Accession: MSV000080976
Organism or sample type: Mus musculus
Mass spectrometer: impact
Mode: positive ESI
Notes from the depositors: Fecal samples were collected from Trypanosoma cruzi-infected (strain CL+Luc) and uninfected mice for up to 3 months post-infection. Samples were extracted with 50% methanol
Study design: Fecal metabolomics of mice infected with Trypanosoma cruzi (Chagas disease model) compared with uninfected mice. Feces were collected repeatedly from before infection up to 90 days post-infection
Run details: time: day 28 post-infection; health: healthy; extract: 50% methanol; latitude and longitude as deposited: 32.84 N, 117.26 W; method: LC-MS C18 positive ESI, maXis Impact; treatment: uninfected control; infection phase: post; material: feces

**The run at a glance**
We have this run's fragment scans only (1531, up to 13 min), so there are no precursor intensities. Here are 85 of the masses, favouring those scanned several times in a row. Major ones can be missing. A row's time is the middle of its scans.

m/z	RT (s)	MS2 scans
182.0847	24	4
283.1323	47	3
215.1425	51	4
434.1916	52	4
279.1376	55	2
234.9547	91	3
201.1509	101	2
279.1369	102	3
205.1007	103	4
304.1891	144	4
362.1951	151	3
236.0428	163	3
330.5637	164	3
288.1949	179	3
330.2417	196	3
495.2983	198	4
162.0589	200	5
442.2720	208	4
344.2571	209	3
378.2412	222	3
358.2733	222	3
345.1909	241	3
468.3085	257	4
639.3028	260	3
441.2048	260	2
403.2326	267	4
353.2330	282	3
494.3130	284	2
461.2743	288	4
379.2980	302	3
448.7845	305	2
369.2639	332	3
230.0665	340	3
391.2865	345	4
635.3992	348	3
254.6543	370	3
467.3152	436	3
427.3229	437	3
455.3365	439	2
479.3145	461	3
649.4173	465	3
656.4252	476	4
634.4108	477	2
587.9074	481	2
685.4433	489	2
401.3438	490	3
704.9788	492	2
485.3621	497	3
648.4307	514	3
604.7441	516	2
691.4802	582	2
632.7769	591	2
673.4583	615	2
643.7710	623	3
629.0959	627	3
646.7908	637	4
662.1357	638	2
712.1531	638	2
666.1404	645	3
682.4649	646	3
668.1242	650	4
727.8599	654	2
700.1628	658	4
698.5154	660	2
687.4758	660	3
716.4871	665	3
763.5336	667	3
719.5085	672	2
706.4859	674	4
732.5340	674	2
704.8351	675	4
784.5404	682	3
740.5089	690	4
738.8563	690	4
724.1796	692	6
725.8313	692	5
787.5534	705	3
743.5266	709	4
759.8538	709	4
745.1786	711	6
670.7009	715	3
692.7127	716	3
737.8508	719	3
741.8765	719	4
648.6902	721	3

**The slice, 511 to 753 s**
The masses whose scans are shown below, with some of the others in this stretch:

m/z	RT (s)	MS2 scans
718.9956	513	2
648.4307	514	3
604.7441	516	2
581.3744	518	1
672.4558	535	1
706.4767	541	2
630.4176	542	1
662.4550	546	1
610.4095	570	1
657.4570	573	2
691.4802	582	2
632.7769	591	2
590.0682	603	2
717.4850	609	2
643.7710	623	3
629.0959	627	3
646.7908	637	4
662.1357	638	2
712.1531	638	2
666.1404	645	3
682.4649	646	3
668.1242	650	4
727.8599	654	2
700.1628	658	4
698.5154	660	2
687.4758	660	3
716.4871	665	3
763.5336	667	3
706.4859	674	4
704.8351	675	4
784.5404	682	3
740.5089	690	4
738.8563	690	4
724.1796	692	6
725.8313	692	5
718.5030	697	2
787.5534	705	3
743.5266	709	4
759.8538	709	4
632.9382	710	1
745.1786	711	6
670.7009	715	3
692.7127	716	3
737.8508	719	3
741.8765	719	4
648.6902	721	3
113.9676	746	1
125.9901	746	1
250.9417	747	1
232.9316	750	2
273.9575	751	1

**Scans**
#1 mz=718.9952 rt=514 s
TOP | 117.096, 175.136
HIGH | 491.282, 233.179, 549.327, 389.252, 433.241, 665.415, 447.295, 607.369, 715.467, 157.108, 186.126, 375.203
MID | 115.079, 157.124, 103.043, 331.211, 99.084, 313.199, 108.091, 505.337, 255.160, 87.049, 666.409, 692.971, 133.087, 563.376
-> No formula scored well. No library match.

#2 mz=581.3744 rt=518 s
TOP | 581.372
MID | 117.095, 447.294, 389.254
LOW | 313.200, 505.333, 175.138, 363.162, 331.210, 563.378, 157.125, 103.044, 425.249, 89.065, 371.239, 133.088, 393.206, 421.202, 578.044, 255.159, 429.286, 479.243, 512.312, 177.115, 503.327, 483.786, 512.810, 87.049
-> Mass differences fit C6H6 to 503.327. No formula scored well. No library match.

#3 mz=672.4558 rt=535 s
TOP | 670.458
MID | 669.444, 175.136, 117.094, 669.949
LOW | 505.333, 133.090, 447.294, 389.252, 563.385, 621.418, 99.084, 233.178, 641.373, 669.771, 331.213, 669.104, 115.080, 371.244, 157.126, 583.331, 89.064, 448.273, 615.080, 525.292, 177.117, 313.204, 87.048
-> Tentative composition C32H66NO13+. The call may need more than this one scan. Some main peaks are unassigned, so the spectrum may be mixed.

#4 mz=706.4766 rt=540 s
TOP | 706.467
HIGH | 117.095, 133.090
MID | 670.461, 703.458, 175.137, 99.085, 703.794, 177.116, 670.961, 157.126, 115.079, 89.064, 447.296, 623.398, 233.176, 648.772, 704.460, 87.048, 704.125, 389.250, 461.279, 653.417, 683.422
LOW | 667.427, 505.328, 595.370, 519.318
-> Mass differences fit 2 H2O to 670.461. No formula scored well. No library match.

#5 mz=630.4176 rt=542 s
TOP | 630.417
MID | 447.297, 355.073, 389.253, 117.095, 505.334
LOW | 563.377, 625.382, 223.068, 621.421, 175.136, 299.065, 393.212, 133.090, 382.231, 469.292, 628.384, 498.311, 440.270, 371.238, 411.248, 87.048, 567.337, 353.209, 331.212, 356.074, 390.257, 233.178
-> Likely siloxane background ion. A better scan would help confirm this.

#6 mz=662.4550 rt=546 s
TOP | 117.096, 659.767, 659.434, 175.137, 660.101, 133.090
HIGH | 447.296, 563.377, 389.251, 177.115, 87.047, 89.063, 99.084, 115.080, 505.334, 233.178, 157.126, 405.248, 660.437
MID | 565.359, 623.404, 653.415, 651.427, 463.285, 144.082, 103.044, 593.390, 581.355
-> Tentative composition C34H64NO11+. The call may need more than this one scan.

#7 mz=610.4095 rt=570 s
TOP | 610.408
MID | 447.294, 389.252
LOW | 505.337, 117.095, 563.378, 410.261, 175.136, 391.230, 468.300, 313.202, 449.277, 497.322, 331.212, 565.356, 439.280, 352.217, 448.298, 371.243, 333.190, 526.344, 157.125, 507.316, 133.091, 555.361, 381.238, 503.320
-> Mass differences fit C2H7N to 565.356. No formula scored well. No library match.

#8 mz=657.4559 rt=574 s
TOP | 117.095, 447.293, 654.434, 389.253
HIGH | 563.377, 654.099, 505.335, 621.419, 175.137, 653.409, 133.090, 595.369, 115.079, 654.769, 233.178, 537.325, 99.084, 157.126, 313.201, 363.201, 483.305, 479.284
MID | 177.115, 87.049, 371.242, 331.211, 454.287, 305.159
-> Tentative composition C34H66NaO10+. The call may need more than this one scan. Some main peaks are unassigned, so the spectrum may be mixed.

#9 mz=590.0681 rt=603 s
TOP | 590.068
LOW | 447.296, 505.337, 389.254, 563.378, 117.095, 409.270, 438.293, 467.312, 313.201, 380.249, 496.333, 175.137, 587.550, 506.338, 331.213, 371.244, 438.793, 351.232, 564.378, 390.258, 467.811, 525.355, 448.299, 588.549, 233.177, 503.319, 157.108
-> Likely inorganic or metal-containing ion. A better scan would help confirm this.

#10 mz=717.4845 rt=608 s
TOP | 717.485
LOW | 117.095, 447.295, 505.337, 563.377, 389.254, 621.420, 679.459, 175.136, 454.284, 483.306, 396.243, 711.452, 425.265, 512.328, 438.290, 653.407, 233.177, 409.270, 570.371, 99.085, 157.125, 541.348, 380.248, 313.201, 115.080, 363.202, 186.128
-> Tentative composition C36H70NaO12+. The call may need more than this one scan.

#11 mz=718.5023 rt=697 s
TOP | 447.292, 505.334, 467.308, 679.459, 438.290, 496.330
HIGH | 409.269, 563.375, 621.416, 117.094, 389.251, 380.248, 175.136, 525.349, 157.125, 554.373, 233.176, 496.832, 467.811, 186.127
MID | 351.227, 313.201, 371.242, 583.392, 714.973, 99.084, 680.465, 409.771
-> Formula candidates: C38H73NO9P+ 0.18. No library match.

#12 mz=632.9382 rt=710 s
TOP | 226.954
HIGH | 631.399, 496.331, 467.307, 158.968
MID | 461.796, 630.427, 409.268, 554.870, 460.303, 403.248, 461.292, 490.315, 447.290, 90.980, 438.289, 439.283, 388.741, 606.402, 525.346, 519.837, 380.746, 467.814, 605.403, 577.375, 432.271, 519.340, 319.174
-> Likely inorganic or metal-containing ion. A better scan would help confirm this.

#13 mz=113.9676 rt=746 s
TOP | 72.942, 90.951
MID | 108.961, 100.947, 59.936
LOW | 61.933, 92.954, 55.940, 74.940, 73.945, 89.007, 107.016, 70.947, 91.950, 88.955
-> Likely inorganic or metal-containing ion.

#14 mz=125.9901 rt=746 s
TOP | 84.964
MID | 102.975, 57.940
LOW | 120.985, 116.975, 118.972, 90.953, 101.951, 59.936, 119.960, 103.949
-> Likely inorganic or metal-containing ion.

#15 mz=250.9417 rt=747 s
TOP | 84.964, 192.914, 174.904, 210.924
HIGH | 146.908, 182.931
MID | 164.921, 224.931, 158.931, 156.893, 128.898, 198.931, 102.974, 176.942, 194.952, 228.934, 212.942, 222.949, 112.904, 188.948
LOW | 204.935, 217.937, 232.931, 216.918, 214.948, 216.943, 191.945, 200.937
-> Likely inorganic or metal-containing ion.

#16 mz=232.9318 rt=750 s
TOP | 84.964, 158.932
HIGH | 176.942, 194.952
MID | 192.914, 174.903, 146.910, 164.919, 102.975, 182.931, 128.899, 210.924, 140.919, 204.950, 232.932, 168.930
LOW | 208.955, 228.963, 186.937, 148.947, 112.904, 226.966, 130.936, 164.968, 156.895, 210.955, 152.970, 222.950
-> Likely inorganic or metal-containing ion.

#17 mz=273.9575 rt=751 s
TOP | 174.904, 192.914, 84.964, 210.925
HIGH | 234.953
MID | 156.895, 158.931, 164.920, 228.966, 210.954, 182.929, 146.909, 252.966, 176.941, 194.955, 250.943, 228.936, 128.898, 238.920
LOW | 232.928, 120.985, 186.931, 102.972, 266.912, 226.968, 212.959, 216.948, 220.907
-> Likely inorganic or metal-containing ion.

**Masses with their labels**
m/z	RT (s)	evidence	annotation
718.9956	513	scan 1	no label
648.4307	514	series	probably a PEG-type polymer or detergent, one of a series 44.026 Da apart in neutral mass
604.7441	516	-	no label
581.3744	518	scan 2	no label
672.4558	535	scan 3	tentatively C32H66NO13+ (the spectrum may be mixed)
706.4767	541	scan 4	no label
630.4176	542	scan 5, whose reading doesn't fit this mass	no label
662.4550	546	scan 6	tentatively C34H64NO11+
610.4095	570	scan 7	no label
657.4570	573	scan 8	tentatively C34H66NaO10+ (the spectrum may be mixed), in a PEG-type series, so probably a contaminant
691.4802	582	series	probably a PEG-type polymer or detergent, one of a series 44.026 Da apart in neutral mass
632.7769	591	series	probably a PEG-type polymer or detergent, one of a series 44.026 Da apart in neutral mass
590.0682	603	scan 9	probably an inorganic or metal-containing ion
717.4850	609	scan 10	tentatively C36H70NaO12+
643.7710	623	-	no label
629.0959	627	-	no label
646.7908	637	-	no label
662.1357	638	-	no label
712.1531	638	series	probably a PEG-type polymer or detergent, one of a series 44.026 Da apart in neutral mass
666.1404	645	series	probably a PEG-type polymer or detergent, one of a series 44.026 Da apart in neutral mass
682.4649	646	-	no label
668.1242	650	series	probably a PEG-type polymer or detergent, one of a series 44.026 Da apart in neutral mass
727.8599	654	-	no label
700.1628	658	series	probably a PEG-type polymer or detergent, one of a series 44.026 Da apart in neutral mass
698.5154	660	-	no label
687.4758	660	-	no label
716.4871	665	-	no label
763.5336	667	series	probably a PEG-type polymer or detergent, one of a series 44.026 Da apart in neutral mass
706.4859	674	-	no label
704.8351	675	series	probably a PEG-type polymer or detergent, one of a series 44.026 Da apart in neutral mass
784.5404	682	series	probably a PEG-type polymer or detergent, one of a series 44.026 Da apart in neutral mass
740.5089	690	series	probably a PEG-type polymer or detergent, one of a series 44.026 Da apart in neutral mass
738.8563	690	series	probably a PEG-type polymer or detergent, one of a series 44.026 Da apart in neutral mass
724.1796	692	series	probably a PEG-type polymer or detergent, one of a series 44.026 Da apart in neutral mass
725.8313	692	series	probably a PEG-type polymer or detergent, one of a series 44.026 Da apart in neutral mass
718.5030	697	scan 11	no label
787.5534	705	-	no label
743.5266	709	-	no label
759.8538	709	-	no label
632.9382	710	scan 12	probably an inorganic or metal-containing ion
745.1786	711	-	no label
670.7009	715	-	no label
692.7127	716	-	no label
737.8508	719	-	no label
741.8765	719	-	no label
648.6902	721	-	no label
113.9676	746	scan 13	probably an inorganic or metal-containing ion
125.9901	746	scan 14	probably an inorganic or metal-containing ion
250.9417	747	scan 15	probably an inorganic or metal-containing ion
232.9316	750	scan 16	probably an inorganic or metal-containing ion
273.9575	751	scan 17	probably an inorganic or metal-containing ion